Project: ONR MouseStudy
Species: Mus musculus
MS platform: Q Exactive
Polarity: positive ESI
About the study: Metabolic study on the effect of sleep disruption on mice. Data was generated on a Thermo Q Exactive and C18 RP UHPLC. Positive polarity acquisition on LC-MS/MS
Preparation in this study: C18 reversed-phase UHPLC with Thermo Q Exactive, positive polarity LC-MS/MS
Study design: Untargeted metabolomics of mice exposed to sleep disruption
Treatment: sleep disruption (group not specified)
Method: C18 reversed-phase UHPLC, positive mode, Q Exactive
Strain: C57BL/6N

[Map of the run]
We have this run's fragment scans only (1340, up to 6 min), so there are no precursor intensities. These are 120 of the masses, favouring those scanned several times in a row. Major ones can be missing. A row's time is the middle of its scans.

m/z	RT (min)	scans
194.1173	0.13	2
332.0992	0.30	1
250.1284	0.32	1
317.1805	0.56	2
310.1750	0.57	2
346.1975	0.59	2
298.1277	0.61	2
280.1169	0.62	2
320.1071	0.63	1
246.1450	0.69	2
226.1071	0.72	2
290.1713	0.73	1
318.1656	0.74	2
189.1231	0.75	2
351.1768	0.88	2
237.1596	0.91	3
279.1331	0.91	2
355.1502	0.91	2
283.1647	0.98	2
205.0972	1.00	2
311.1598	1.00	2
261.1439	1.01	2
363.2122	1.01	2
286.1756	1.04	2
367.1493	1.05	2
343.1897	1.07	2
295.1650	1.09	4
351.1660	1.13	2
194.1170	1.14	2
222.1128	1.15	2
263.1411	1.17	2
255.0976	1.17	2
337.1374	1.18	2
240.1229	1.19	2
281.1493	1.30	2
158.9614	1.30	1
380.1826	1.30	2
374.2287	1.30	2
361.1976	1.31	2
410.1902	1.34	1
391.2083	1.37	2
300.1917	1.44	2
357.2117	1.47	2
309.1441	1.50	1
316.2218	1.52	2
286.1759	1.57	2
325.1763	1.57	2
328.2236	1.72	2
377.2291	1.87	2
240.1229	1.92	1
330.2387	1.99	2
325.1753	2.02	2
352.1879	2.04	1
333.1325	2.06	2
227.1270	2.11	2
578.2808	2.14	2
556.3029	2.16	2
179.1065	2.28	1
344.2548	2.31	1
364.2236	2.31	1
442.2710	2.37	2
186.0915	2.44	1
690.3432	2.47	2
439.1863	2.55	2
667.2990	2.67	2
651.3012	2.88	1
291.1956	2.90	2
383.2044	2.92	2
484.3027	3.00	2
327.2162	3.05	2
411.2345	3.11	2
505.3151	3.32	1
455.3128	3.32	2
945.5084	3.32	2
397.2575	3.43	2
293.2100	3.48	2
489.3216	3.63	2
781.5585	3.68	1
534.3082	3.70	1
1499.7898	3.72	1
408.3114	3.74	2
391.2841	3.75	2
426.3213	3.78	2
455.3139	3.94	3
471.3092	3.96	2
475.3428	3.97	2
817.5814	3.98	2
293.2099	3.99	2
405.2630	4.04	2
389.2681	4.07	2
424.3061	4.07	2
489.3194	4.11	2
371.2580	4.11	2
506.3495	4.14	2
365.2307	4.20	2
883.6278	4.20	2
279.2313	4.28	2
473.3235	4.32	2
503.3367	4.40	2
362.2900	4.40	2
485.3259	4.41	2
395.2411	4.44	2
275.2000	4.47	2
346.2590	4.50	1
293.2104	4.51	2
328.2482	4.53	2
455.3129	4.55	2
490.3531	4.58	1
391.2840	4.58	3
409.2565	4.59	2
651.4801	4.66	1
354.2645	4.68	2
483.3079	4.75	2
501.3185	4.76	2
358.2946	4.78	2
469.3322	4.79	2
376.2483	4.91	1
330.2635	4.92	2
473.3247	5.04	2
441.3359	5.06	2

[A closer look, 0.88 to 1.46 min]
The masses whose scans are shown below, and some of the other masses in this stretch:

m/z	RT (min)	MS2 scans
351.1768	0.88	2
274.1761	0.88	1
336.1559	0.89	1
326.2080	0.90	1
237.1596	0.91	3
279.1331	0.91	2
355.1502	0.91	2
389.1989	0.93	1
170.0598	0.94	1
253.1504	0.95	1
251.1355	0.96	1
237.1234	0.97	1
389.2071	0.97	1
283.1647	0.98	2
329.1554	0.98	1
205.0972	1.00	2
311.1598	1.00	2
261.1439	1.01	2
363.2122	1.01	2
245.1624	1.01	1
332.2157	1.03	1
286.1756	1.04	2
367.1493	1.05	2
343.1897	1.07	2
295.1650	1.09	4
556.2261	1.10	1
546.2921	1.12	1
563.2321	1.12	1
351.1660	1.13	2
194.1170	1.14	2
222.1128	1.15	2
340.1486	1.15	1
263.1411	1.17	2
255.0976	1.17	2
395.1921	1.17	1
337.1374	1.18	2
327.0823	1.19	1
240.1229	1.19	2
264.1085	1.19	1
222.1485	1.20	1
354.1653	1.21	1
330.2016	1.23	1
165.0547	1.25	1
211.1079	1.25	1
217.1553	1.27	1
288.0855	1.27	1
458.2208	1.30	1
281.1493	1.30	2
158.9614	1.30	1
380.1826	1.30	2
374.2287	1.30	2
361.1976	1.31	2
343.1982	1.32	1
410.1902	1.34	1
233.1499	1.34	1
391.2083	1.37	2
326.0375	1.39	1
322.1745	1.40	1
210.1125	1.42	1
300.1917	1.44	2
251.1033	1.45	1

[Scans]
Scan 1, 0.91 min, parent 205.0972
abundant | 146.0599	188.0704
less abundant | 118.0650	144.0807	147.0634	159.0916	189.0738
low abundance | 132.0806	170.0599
Putatively Tryptophan (C11H12N2O2, [M+H]+): NC(Cc1c[nH]c2ccccc12)C(=O)O Could also be O=C(O)CNCc1c[nH]c2ccccc12.
Peak assignments: m/z 188.0704 C11H10NO2+ loss of NH3 | m/z 170.0599 C11H8NO+ loss of H2O + NH3 | m/z 159.0916 C10H11N2+ loss of CH2O2 | m/z 146.0599 C9H8NO+ loss of C2H5NO | m/z 144.0807 C10H10N+ loss of CH3NO2 | m/z 132.0806 C9H10N+ loss of C2H3NO2 | m/z 118.0650 C8H8N+ loss of C3H5NO2

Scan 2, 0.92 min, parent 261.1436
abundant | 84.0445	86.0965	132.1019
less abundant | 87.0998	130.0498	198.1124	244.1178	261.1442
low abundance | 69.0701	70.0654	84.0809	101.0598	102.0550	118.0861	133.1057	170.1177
[M+H]+ of gamma-Glutamylleucine (C11H20N2O5); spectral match. CC(C)CC(N=C(O)CCC(N)C(=O)O)C(=O)O No standard was run, so an isomer is possible. Belongs to Carboxylic acids and derivatives.
Peak assignments: m/z 261.1442 C11H21N2O5+ precursor | m/z 244.1178 C11H18NO5+ loss of NH3 | m/z 198.1124 C10H16NO3+ loss of CH5NO2 | m/z 170.1177 C9H16NO2+ loss of C2H5NO3 | m/z 132.1019 C6H14NO2+ | m/z 130.0498 C5H8NO3+ | m/z 102.0550 C4H8NO2+ | m/z 86.0965 C5H12N+ | m/z 84.0445 C4H6NO+

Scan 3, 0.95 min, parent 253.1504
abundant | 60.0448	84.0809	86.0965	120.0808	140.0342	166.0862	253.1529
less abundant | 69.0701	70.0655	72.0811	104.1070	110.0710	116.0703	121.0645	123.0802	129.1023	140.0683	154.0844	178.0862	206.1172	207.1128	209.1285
Best ion formula, uncertain: C11H22N2NaO3+. A better scan would help confirm this.
Peak assignments: m/z 253.1529 C11H22N2NaO3+ precursor | m/z 166.0862 C9H12NO2+ | m/z 154.0844 C6H13NNaO2+ loss of C5H9NO | m/z 140.0683 C5H11NNaO2+ | m/z 129.1023 C6H13N2O+ | m/z 123.0802 C8H11O+ | m/z 121.0645 C8H9O+ | m/z 120.0808 C8H10N+ | m/z 116.0703 C5H10NO2+ | m/z 104.1070 C5H14NO+ | m/z 86.0965 C5H12N+ | m/z 84.0809 C5H10N+ | m/z 72.0811 C4H10N+ | m/z 70.0655 C4H8N+ | m/z 69.0701 C5H9+ | m/z 60.0448 C2H6NO+

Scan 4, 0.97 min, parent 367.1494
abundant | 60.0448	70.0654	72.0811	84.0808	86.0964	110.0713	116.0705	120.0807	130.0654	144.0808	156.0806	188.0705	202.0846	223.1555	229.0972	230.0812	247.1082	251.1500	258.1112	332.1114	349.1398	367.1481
Ion C17H23N2O7+, likely [M+H]+ of C17H22N2O7; structure open.
Possible structures for C17H22N2O7 [M+H]+ (probability): 1-beta-D-Glucopyranosyl-L-tryptophan, NC(Cc1cn(C2OC(CO)C(O)C(O)C2O)c2ccccc12)C(=O)O, p=0.09 | Tryptophan 2-C-mannoside, NC(Cc1c(C2OC(CO)C(O)C(O)C2O)[nH]c2ccccc12)C(=O)O, p=0.06 | something else, p=0.85
Peak assignments: m/z 367.1481 C17H23N2O7+ precursor | m/z 349.1398 C17H21N2O6+ loss of H2O | m/z 332.1114 C17H18NO6+ loss of H2O + NH3 | m/z 258.1112 C15H16NO3+ | m/z 247.1082 C13H15N2O3+ | m/z 230.0812 C13H12NO3+ | m/z 229.0972 C13H13N2O2+ | m/z 223.1555 C13H21NO2+• | m/z 188.0705 C11H10NO2+ | m/z 156.0806 C11H10N+ | m/z 144.0808 C10H10N+ | m/z 130.0654 C9H8N+ | m/z 120.0807 C8H10N+ | m/z 116.0705 C5H10NO2+ | m/z 86.0964 C5H12N+ | m/z 84.0808 C5H10N+ | m/z 72.0811 C4H10N+ | m/z 70.0654 C4H8N+ | m/z 60.0448 C2H6NO+

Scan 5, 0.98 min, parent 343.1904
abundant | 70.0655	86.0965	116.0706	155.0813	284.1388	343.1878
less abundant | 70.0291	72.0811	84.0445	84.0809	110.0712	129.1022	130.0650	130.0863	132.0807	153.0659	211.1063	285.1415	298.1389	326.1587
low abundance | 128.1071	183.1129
Fragments with one fitting formula: 153.0659 C7H9N2O2+, 132.0807 C9H10N+, 130.0863 C6H12NO2+, 130.0650 C9H8N+, 128.1071 C7H14NO+, 116.0706 C5H10NO2+, 86.0965 C5H12N+, 84.0809 C5H10N+, 84.0445 C4H6NO+, 72.0811 C4H10N+, 70.0655 C4H8N+, 70.0291 C3H4NO+.

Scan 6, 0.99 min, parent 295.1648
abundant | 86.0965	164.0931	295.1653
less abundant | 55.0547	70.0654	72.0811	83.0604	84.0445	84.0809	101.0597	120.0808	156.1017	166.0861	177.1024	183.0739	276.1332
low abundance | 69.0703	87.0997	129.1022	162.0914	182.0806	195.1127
Ion formula C15H23N2O4+; adduct and structure open. Class: Carboxylic acids and derivatives.
Peak assignments: m/z 295.1653 C15H23N2O4+ precursor | m/z 195.1127 C10H15N2O2+ | m/z 182.0806 C9H12NO3+ | m/z 177.1024 C10H13N2O+ | m/z 166.0861 C9H12NO2+ | m/z 162.0914 C10H12NO+ | m/z 156.1017 C8H14NO2+ | m/z 129.1022 C6H13N2O+ | m/z 120.0808 C8H10N+ | m/z 101.0597 C5H9O2+ | m/z 86.0965 C5H12N+ | m/z 84.0809 C5H10N+ | m/z 84.0445 C4H6NO+ | m/z 83.0604 C4H7N2+ | m/z 72.0811 C4H10N+ | m/z 70.0654 C4H8N+ | m/z 69.0703 C5H9+ | m/z 55.0547 C4H7+

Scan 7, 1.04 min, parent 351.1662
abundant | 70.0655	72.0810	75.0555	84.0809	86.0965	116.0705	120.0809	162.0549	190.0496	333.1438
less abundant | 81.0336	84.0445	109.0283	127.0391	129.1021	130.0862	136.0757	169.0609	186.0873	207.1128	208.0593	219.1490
[M+H]+ of C16H22N4O5; a weak lead is Gly-Gln-Phe, NCC(=O)NC(CCC(N)=O)C(=O)NC(Cc1ccccc1)C(=O)O or something close to it. A better scan would help confirm this.
Possible structures for C16H22N4O5 [M+H]+ (probability): Gly-Gln-Phe, NCC(=O)NC(CCC(N)=O)C(=O)NC(Cc1ccccc1)C(=O)O, p=0.33 | Gly-Phe-Gln, NCC(=O)NC(Cc1ccccc1)C(=O)NC(CCC(N)=O)C(=O)O, p=0.03 | something else, p=0.64
Peak assignments: m/z 219.1490 C13H19N2O+ | m/z 207.1128 C11H15N2O2+ | m/z 190.0496 C10H8NO3+ | m/z 186.0873 C7H12N3O3+ | m/z 169.0609 C7H9N2O3+ | m/z 162.0549 C9H8NO2+ | m/z 136.0757 C8H10NO+ | m/z 130.0862 C6H12NO2+ | m/z 129.1021 C6H13N2O+ | m/z 127.0391 C6H7O3+ | m/z 120.0809 C8H10N+ | m/z 116.0705 C5H10NO2+ | m/z 109.0283 C6H5O2+ | m/z 86.0965 C5H12N+ | m/z 84.0809 C5H10N+ | m/z 84.0445 C4H6NO+ | m/z 81.0336 C5H5O+ | m/z 75.0555 C2H7N2O+ | m/z 72.0810 C4H10N+ | m/z 70.0655 C4H8N+

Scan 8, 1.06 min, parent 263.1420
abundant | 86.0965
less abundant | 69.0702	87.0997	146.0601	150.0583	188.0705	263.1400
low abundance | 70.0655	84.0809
C11H22N2O3S, seen as [M+H]+. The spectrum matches H-Ile-Met-OH, CCC(C)C(N)C(=O)NC(CCSC)C(=O)O (MSI level 2). The isomer Leu-met (CSCCC(NC(=O)C(N)CC(C)C)C(=O)O) fits about as well. Belongs to Organic acids and derivatives > Carboxylic acids and derivatives.
Peak assignments: m/z 263.1400 C11H23N2O3S+ precursor | m/z 150.0583 C5H12NO2S+ | m/z 86.0965 C5H12N+ | m/z 84.0809 C5H10N+ | m/z 70.0655 C4H8N+ | m/z 69.0702 C5H9+

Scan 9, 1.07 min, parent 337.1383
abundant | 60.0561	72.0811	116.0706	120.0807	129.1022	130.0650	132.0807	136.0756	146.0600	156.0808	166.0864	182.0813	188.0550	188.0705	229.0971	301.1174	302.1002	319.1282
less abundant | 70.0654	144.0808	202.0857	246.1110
Best ion formula, uncertain: C16H21N2O6+. A better scan would help confirm this.
Peak assignments: m/z 319.1282 C16H19N2O5+ loss of H2O | m/z 301.1174 C16H17N2O4+ loss of 2 H2O | m/z 246.1110 C14H16NO3+ loss of C2H5NO3 | m/z 229.0971 C13H13N2O2+ | m/z 202.0857 C12H12NO2+ | m/z 188.0705 C11H10NO2+ | m/z 188.0550 C7H10NO5+ | m/z 182.0813 C9H12NO3+ | m/z 166.0864 C9H12NO2+ | m/z 156.0808 C11H10N+ | m/z 146.0600 C9H8NO+ | m/z 144.0808 C10H10N+ | m/z 136.0756 C8H10NO+ | m/z 132.0807 C9H10N+ | m/z 130.0650 C9H8N+ | m/z 129.1022 C6H13N2O+ | m/z 120.0807 C8H10N+ | m/z 116.0706 C5H10NO2+ | m/z 72.0811 C4H10N+ | m/z 70.0654 C4H8N+

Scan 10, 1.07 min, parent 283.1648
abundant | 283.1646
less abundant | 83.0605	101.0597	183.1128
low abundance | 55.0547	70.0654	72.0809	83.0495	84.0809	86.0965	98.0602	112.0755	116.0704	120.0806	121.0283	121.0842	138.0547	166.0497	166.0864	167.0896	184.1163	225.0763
Best ion formula, uncertain: C14H23N2O4+.
Peak assignments: m/z 283.1646 C14H23N2O4+ precursor | m/z 183.1128 C9H15N2O2+ | m/z 166.0864 C9H12NO2+ | m/z 166.0497 C8H8NO3+ | m/z 138.0547 C7H8NO2+ | m/z 121.0283 C7H5O2+ | m/z 120.0806 C8H10N+ | m/z 116.0704 C5H10NO2+ | m/z 112.0755 C6H10NO+ | m/z 101.0597 C5H9O2+ | m/z 98.0602 C5H8NO+ | m/z 86.0965 C5H12N+ | m/z 84.0809 C5H10N+ | m/z 83.0605 C4H7N2+ | m/z 83.0495 C5H7O+ | m/z 72.0809 C4H10N+ | m/z 70.0654 C4H8N+ | m/z 55.0547 C4H7+

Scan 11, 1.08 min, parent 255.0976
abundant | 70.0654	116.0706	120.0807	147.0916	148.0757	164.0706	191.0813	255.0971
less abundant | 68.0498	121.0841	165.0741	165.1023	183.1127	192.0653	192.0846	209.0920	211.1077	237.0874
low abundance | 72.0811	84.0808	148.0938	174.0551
Ion formula C11H15N2O5+; adduct and structure open.
Peak assignments: m/z 255.0971 C11H15N2O5+ precursor | m/z 237.0874 C11H13N2O4+ loss of H2O | m/z 211.1077 C10H15N2O3+ loss of CO2 | m/z 209.0920 C10H13N2O3+ loss of CH2O2 | m/z 192.0653 C10H10NO3+ loss of CH5NO2 | m/z 191.0813 C10H11N2O2+ loss of CH2O2 + H2O | m/z 183.1127 C9H15N2O2+ loss of C2O3 | m/z 174.0551 C10H8NO2+ | m/z 165.1023 C9H13N2O+ loss of C2H2O4 | m/z 164.0706 C9H10NO2+ loss of C2H5NO3 | m/z 148.0757 C9H10NO+ | m/z 147.0916 C9H11N2+ | m/z 120.0807 C8H10N+ | m/z 116.0706 C5H10NO2+ | m/z 84.0808 C5H10N+ | m/z 72.0811 C4H10N+ | m/z 70.0654 C4H8N+ | m/z 68.0498 C4H6N+

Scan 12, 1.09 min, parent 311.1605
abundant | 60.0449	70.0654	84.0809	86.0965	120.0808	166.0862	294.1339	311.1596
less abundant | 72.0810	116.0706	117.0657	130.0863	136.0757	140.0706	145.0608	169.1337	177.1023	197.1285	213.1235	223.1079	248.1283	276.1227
Ion C15H23N2O5+, likely [M+H]+ of C15H22N2O5; structure open.
Peak assignments: m/z 311.1596 C15H23N2O5+ precursor | m/z 294.1339 C15H20NO5+ loss of NH3 | m/z 276.1227 C15H18NO4+ loss of H2O + NH3 | m/z 248.1283 C14H18NO3+ loss of CH5NO2 | m/z 223.1079 C11H15N2O3+ loss of C4H8O2 | m/z 213.1235 C10H17N2O3+ loss of C5H6O2 | m/z 197.1285 C10H17N2O2+ | m/z 177.1023 C10H13N2O+ | m/z 169.1337 C9H17N2O+ | m/z 166.0862 C9H12NO2+ | m/z 145.0608 C5H9N2O3+ | m/z 140.0706 C7H10NO2+ | m/z 136.0757 C8H10NO+ | m/z 130.0863 C6H12NO2+ | m/z 120.0808 C8H10N+ | m/z 117.0657 C4H9N2O2+ | m/z 116.0706 C5H10NO2+ | m/z 86.0965 C5H12N+ | m/z 84.0809 C5H10N+ | m/z 72.0810 C4H10N+ | m/z 70.0654 C4H8N+ | m/z 60.0449 C2H6NO+

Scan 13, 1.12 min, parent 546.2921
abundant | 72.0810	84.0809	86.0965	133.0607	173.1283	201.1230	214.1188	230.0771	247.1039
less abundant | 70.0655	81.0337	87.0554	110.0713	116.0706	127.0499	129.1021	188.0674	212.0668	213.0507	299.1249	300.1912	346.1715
Ion C22H40N7O9+, likely [M+H]+ of C22H39N7O9; structure open. Class: Carboxylic acids and derivatives.
Peak assignments: m/z 346.1715 C13H24N5O6+ | m/z 300.1912 C14H26N3O4+ | m/z 247.1039 C8H15N4O5+ | m/z 214.1188 C9H16N3O3+ | m/z 201.1230 C9H17N2O3+ | m/z 173.1283 C8H17N2O2+ | m/z 133.0607 C4H9N2O3+ | m/z 129.1021 C6H13N2O+ | m/z 127.0499 C5H7N2O2+ | m/z 116.0706 C5H10NO2+ | m/z 110.0713 C5H8N3+ | m/z 87.0554 C3H7N2O+ | m/z 86.0965 C5H12N+ | m/z 84.0809 C5H10N+ | m/z 81.0337 C5H5O+ | m/z 72.0810 C4H10N+ | m/z 70.0655 C4H8N+

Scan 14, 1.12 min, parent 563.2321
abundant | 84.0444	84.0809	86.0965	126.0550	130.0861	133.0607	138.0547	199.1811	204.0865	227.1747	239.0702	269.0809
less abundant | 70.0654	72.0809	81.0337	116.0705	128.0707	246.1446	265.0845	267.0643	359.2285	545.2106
Elutes with scan 8, and the two masses fit one molecule, C11H22N2O3S, as [M+H]+ there and [2M+K]+ here. Without that clue: Fragments with one fitting formula: 128.0707 C6H10NO2+, 126.0550 C6H8NO2+, 116.0705 C5H10NO2+, 86.0965 C5H12N+, 84.0809 C5H10N+, 84.0444 C4H6NO+, 81.0337 C5H5O+, 72.0809 C4H10N+, 70.0654 C4H8N+.

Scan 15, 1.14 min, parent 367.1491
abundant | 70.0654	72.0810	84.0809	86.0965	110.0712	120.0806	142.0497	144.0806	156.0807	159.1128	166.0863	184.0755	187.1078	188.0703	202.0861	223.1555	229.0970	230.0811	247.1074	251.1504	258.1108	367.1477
Ion C17H23N2O7+, likely [M+H]+ of C17H22N2O7; structure open.
Possible structures for C17H22N2O7 [M+H]+ (probability): 1-beta-D-Glucopyranosyl-L-tryptophan, NC(Cc1cn(C2OC(CO)C(O)C(O)C2O)c2ccccc12)C(=O)O, p=0.08 | Tryptophan 2-C-mannoside, NC(Cc1c(C2OC(CO)C(O)C(O)C2O)[nH]c2ccccc12)C(=O)O, p=0.05 | something else, p=0.87
Peak assignments: m/z 367.1477 C17H23N2O7+ precursor | m/z 258.1108 C12H18O6+• | m/z 251.1504 C14H21NO3+• | m/z 247.1074 C13H15N2O3+ | m/z 230.0811 C13H12NO3+ | m/z 229.0970 C13H13N2O2+ | m/z 223.1555 C13H21NO2+• | m/z 202.0861 C12H12NO2+ | m/z 188.0703 C11H10NO2+ | m/z 187.1078 C8H15N2O3+ | m/z 184.0755 C12H10NO+ | m/z 166.0863 C9H12NO2+ | m/z 159.1128 C7H15N2O2+ | m/z 156.0807 C11H10N+ | m/z 144.0806 C10H10N+ | m/z 142.0497 C6H8NO3+ | m/z 120.0806 C8H10N+ | m/z 86.0965 C5H12N+ | m/z 84.0809 C5H10N+ | m/z 72.0810 C4H10N+ | m/z 70.0654 C4H8N+

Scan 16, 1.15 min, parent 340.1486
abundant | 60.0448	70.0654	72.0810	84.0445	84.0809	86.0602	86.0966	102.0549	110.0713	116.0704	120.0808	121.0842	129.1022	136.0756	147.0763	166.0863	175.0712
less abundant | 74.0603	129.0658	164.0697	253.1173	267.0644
Ion C15H22N3O6+, likely [M+H]+ of C15H21N3O6; structure open.
Possible structures for C15H21N3O6 [M+H]+ (probability): Ser-Ser-Phe, NC(CO)C(=O)NC(CO)C(=O)NC(Cc1ccccc1)C(=O)O, p=0.47 | something else, p=0.53
Peak assignments: m/z 253.1173 C12H17N2O4+ loss of C3H5NO2 | m/z 175.0712 C6H11N2O4+ | m/z 166.0863 C9H12NO2+ | m/z 164.0697 C9H10NO2+ | m/z 147.0763 C5H11N2O3+ | m/z 136.0756 C8H10NO+ | m/z 129.1022 C6H13N2O+ | m/z 129.0658 C5H9N2O2+ | m/z 120.0808 C8H10N+ | m/z 116.0704 C5H10NO2+ | m/z 110.0713 C5H8N3+ | m/z 102.0549 C4H8NO2+ | m/z 86.0966 C5H12N+ | m/z 86.0602 C4H8NO+ | m/z 84.0809 C5H10N+ | m/z 84.0445 C4H6NO+ | m/z 74.0603 C3H8NO+ | m/z 72.0810 C4H10N+ | m/z 70.0654 C4H8N+ | m/z 60.0448 C2H6NO+

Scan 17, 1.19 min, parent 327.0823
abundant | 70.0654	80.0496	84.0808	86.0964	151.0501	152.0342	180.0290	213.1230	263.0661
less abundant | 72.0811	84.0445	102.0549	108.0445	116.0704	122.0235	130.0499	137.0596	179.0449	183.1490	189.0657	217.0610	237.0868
Ion C13H15N2O8+, likely [M+H]+ of C13H14N2O8; structure open.
Peak assignments: m/z 263.0661 C12H11N2O5+ loss of CH2O2 + H2O | m/z 237.0868 C11H13N2O4+ loss of C2H2O4 | m/z 217.0610 C11H9N2O3+ | m/z 189.0657 C10H9N2O2+ | m/z 180.0290 C8H6NO4+ | m/z 179.0449 C8H7N2O3+ | m/z 152.0342 C7H6NO3+ | m/z 151.0501 C7H7N2O2+ | m/z 137.0596 C8H9O2+ | m/z 130.0499 C5H8NO3+ | m/z 122.0235 C6H4NO2+ | m/z 116.0704 C5H10NO2+ | m/z 108.0445 C6H6NO+ | m/z 102.0549 C4H8NO2+ | m/z 84.0808 C5H10N+ | m/z 84.0445 C4H6NO+ | m/z 80.0496 C5H6N+ | m/z 72.0811 C4H10N+ | m/z 70.0654 C4H8N+

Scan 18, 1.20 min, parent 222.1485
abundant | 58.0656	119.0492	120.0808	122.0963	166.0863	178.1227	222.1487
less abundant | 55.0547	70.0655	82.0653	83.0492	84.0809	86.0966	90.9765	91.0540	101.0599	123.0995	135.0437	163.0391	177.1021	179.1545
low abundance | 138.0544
Ion formula C13H20NO2+; adduct and structure open.
Peak assignments: m/z 222.1487 C13H20NO2+ precursor | m/z 178.1227 C11H16NO+ loss of C2H4O | m/z 166.0863 C9H12NO2+ loss of C4H8 | m/z 138.0544 C7H8NO2+ loss of C6H12 | m/z 135.0437 C8H7O2+ loss of C5H13N | m/z 122.0963 C8H12N+ | m/z 120.0808 C8H10N+ | m/z 119.0492 C8H7O+ | m/z 101.0599 C5H9O2+ | m/z 91.0540 C7H7+ | m/z 86.0966 C5H12N+ | m/z 84.0809 C5H10N+ | m/z 83.0492 C5H7O+ | m/z 82.0653 C5H8N+ | m/z 70.0655 C4H8N+ | m/z 58.0656 C3H8N+ | m/z 55.0547 C4H7+

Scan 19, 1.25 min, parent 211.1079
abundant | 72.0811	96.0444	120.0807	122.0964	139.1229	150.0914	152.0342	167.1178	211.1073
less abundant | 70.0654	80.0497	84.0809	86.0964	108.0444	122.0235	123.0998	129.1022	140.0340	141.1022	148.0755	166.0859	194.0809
Ion formula C10H15N2O3+; adduct and structure open.
Peak assignments: m/z 211.1073 C10H15N2O3+ precursor | m/z 194.0809 C10H12NO3+ loss of NH3 | m/z 167.1178 C9H15N2O+ loss of CO2 | m/z 166.0859 C9H12NO2+ loss of CH3NO | m/z 152.0342 C7H6NO3+ loss of C3H9N | m/z 150.0914 C9H12NO+ loss of CH3NO2 | m/z 148.0755 C9H10NO+ loss of CH5NO2 | m/z 141.1022 C7H13N2O+ loss of C3H2O2 | m/z 140.0340 C6H6NO3+ loss of C4H9N | m/z 139.1229 C8H15N2+ loss of C2O3 | m/z 129.1022 C6H13N2O+ loss of C4H2O2 | m/z 122.0964 C8H12N+ loss of C2H3NO3 | m/z 122.0235 C6H4NO2+ loss of C4H11NO | m/z 120.0807 C8H10N+ loss of C2H5NO3 | m/z 108.0444 C6H6NO+ | m/z 96.0444 C5H6NO+ | m/z 86.0964 C5H12N+ | m/z 84.0809 C5H10N+ | m/z 80.0497 C5H6N+ | m/z 72.0811 C4H10N+ | m/z 70.0654 C4H8N+

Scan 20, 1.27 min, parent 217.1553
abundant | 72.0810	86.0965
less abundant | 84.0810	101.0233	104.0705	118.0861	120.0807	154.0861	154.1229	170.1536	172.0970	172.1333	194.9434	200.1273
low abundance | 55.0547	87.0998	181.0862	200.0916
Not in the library, but it fragments like H-Leu-Ile-OH (CCC(C)C(NC(=O)C(N)CC(C)C)C(=O)O) offset by -28.0313 = -C2H4. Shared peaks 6, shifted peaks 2. Likely C10H20N2O3, observed as [M+H]+. The scaffold is a hypothesis.
Peak assignments: m/z 120.0807 C8H10N+ | m/z 118.0861 C5H12NO2+ loss of C5H9NO | m/z 104.0705 C4H10NO2+ | m/z 86.0965 C5H12N+ | m/z 84.0810 C5H10N+ | m/z 72.0810 C4H10N+ | m/z 55.0547 C4H7+

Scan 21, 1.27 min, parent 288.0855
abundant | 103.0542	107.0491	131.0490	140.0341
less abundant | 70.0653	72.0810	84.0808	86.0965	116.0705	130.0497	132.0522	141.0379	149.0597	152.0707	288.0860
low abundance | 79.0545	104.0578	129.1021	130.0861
Ion C15H14NO5+, likely [M+H]+ of C15H13NO5; structure open.
Possible structures for C15H13NO5 [M+H]+ (probability): O=C(OC(Cc1ccccc1)C(=O)O)c1cccnc1O (in silico), p=0.17 | O=C(O)c1ccc(=O)n(C(Cc2ccccc2)C(=O)O)c1, p=0.10 | something else, p=0.73
Peak assignments: m/z 288.0860 C15H14NO5+ precursor | m/z 152.0707 C8H10NO2+ | m/z 149.0597 C9H9O2+ | m/z 140.0341 C6H6NO3+ | m/z 131.0490 C9H7O+ | m/z 130.0497 C5H8NO3+ | m/z 107.0491 C7H7O+ | m/z 103.0542 C8H7+ | m/z 79.0545 C6H7+ | m/z 70.0653 C4H8N+

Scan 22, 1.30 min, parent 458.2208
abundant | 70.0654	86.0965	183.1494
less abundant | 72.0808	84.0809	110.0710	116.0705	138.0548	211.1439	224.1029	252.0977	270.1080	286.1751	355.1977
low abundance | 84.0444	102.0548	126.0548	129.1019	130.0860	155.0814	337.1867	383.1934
Ion C19H32N5O8+, likely [M+H]+ of C19H31N5O8; structure open.
Peak assignments: m/z 355.1977 C16H27N4O5+ | m/z 286.1751 C13H24N3O4+ | m/z 270.1080 C11H16N3O5+ | m/z 252.0977 C11H14N3O4+ | m/z 224.1029 C10H14N3O3+ | m/z 211.1439 C11H19N2O2+ | m/z 183.1494 C10H19N2O+ | m/z 155.0814 C7H11N2O2+ | m/z 138.0548 C7H8NO2+ | m/z 129.1019 C6H13N2O+ | m/z 116.0705 C5H10NO2+ | m/z 110.0710 C5H8N3+ | m/z 86.0965 C5H12N+ | m/z 84.0809 C5H10N+ | m/z 72.0808 C4H10N+ | m/z 70.0654 C4H8N+

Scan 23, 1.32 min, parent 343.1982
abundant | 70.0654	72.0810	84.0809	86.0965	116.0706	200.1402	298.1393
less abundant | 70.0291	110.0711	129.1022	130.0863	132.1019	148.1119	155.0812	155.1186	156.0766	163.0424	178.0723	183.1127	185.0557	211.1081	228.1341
Ion C15H27N4O5+, likely [M+H]+ of C15H26N4O5; structure open.
Possible structures for C15H26N4O5 [M+H]+ (probability): Asn-Ile-Pro, CCC(C)C(NC(=O)C(N)CC(N)=O)C(=O)N1CCCC1C(=O)O, p=0.11 | Asn-Leu-Pro, CC(C)CC(NC(=O)C(N)CC(N)=O)C(=O)N1CCCC1C(=O)O, p=0.06 | something else, p=0.83
Peak assignments: m/z 298.1393 C13H20N3O5+ loss of C2H7N | m/z 228.1341 C10H18N3O3+ | m/z 211.1081 C10H15N2O3+ | m/z 200.1402 C9H18N3O2+ | m/z 185.0557 C7H9N2O4+ | m/z 183.1127 C9H15N2O2+ | m/z 156.0766 C6H10N3O2+ | m/z 155.1186 C8H15N2O+ | m/z 155.0812 C7H11N2O2+ | m/z 148.1119 C10H14N+ | m/z 132.1019 C6H14NO2+ | m/z 130.0863 C6H12NO2+ | m/z 129.1022 C6H13N2O+ | m/z 116.0706 C5H10NO2+ | m/z 110.0711 C5H8N3+ | m/z 86.0965 C5H12N+ | m/z 84.0809 C5H10N+ | m/z 72.0810 C4H10N+ | m/z 70.0654 C4H8N+ | m/z 70.0291 C3H4NO+

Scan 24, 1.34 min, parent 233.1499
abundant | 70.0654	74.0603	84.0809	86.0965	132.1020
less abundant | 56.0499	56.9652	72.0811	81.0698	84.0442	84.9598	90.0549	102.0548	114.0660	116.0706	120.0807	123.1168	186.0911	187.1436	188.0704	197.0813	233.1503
Ion formula C10H21N2O4+; adduct and structure open. Class: Carboxylic acids and derivatives.
Peak assignments: m/z 233.1503 C10H21N2O4+ precursor | m/z 187.1436 C9H19N2O2+ loss of CH2O2 | m/z 132.1020 C6H14NO2+ | m/z 123.1168 C9H15+ | m/z 120.0807 C8H10N+ | m/z 116.0706 C5H10NO2+ | m/z 102.0548 C4H8NO2+ | m/z 90.0549 C3H8NO2+ | m/z 86.0965 C5H12N+ | m/z 84.0809 C5H10N+ | m/z 84.0442 C4H6NO+ | m/z 81.0698 C6H9+ | m/z 74.0603 C3H8NO+ | m/z 72.0811 C4H10N+ | m/z 70.0654 C4H8N+ | m/z 56.0499 C3H6N+

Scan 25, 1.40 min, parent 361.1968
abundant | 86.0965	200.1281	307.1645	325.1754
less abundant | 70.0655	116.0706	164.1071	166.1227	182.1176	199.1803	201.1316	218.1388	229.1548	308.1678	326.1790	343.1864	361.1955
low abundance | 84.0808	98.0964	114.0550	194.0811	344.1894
Ion C16H29N2O7+, likely [M+H]+ of C16H28N2O7; structure open.
Peak assignments: m/z 361.1955 C16H29N2O7+ precursor | m/z 343.1864 C16H27N2O6+ loss of H2O | m/z 325.1754 C16H25N2O5+ loss of 2 H2O | m/z 307.1645 C16H23N2O4+ loss of 3 H2O | m/z 229.1548 C11H21N2O3+ | m/z 218.1388 C10H20NO4+ | m/z 200.1281 C10H18NO3+ | m/z 199.1803 C11H23N2O+ | m/z 194.0811 C10H12NO3+ | m/z 182.1176 C10H16NO2+ | m/z 166.1227 C10H16NO+ | m/z 164.1071 C10H14NO+ | m/z 116.0706 C5H10NO2+ | m/z 114.0550 C5H8NO2+ | m/z 86.0965 C5H12N+ | m/z 70.0655 C4H8N+

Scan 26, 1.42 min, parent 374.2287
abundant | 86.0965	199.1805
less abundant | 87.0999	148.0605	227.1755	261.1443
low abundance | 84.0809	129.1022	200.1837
[M+H]+ of C17H31N3O6; a weak lead is Ile-Ile-Glu, CCC(C)C(N)C(=O)NC(C(=O)NC(CCC(=O)O)C(=O)O)C(C)CC or something close to it.
Possible structures for C17H31N3O6 [M+H]+ (probability): Ile-Ile-Glu, CCC(C)C(N)C(=O)NC(C(=O)NC(CCC(=O)O)C(=O)O)C(C)CC, p=0.17 | Leu-Leu-Glu, CC(C)CC(N)C(=O)NC(CC(C)C)C(=O)NC(CCC(=O)O)C(=O)O, p=0.10 | Ile-Leu-Glu, CCC(C)C(N)C(=O)NC(CC(C)C)C(=O)NC(CCC(=O)O)C(=O)O, p=0.07 | Leu-Ile-Glu, CCC(C)C(NC(=O)C(N)CC(C)C)C(=O)NC(CCC(=O)O)C(=O)O, p=0.05 | something else, p=0.61
Peak assignments: m/z 261.1443 C11H21N2O5+ | m/z 227.1755 C12H23N2O2+ | m/z 199.1805 C11H23N2O+ | m/z 148.0605 C5H10NO4+ | m/z 86.0965 C5H12N+ | m/z 84.0809 C5H10N+

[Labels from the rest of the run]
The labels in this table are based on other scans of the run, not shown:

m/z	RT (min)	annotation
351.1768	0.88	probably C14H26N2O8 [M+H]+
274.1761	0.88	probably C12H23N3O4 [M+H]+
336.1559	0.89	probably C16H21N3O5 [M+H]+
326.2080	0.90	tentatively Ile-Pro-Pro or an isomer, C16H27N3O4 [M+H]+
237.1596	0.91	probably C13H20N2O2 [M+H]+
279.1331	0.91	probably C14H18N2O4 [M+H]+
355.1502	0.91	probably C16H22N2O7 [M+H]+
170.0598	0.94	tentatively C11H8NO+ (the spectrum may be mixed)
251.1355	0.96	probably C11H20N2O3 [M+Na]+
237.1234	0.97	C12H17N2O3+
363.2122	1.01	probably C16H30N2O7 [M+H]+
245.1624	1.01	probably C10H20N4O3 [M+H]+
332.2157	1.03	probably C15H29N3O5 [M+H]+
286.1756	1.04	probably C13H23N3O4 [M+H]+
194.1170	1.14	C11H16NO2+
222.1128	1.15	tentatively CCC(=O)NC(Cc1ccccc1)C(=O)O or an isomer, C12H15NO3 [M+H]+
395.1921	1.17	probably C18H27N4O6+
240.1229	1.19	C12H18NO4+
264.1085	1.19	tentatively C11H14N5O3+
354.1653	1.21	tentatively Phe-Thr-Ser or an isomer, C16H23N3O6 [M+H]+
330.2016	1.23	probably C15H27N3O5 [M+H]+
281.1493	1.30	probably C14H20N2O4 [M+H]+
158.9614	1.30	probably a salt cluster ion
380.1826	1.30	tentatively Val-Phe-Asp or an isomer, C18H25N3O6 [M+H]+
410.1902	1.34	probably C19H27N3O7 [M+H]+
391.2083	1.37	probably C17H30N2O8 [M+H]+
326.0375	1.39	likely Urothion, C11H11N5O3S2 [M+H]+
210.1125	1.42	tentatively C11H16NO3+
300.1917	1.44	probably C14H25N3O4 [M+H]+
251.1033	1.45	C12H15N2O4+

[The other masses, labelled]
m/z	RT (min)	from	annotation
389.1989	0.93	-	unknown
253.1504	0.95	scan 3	tentatively C11H22N2NaO3+
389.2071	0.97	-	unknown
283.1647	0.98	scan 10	tentatively C14H23N2O4+
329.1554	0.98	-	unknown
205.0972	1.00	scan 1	putatively Tryptophan or an isomer, C11H12N2O2 [M+H]+
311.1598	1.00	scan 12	probably C15H22N2O5 [M+H]+
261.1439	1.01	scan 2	putatively gamma-Glutamylleucine or an isomer, C11H20N2O5 [M+H]+
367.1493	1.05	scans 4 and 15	probably C17H22N2O7 [M+H]+
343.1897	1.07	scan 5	unknown
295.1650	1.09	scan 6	C15H23N2O4+
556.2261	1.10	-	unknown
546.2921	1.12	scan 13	probably C22H39N7O9 [M+H]+
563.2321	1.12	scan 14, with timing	probably [2M+K]+ of the molecule that gives 263.1411 (putatively H-Ile-Met-OH or an isomer)
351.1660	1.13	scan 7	tentatively Gly-Gln-Phe or an isomer, C16H22N4O5 [M+H]+
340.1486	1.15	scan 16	probably C15H21N3O6 [M+H]+
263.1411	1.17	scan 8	putatively H-Ile-Met-OH or an isomer, C11H22N2O3S [M+H]+
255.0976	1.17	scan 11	C11H15N2O5+
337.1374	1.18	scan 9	tentatively C16H21N2O6+
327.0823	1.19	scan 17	probably C13H14N2O8 [M+H]+
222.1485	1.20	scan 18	C13H20NO2+
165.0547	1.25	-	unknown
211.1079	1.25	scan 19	C10H15N2O3+
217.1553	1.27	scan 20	probably C10H20N2O3 [M+H]+
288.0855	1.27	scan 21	probably C15H13NO5 [M+H]+
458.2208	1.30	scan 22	probably C19H31N5O8 [M+H]+
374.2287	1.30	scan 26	tentatively Ile-Ile-Glu or an isomer, C17H31N3O6 [M+H]+
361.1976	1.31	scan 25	probably C16H28N2O7 [M+H]+
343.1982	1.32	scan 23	probably C15H26N4O5 [M+H]+
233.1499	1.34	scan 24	C10H21N2O4+
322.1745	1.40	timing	probably [M+Na]+ of the molecule that gives 300.1917 (C14H25N3O4)

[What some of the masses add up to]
- At 1.17 min, 2 masses probably come from one molecule, putatively H-Ile-Met-OH or an isomer (C11H22N2O3S): 263.1411 [M+H]+ and 563.2321 [2M+K]+.
- At 1.44 min, 2 masses probably come from one molecule, C14H25N3O4: 300.1917 [M+H]+ and 322.1745 [M+Na]+.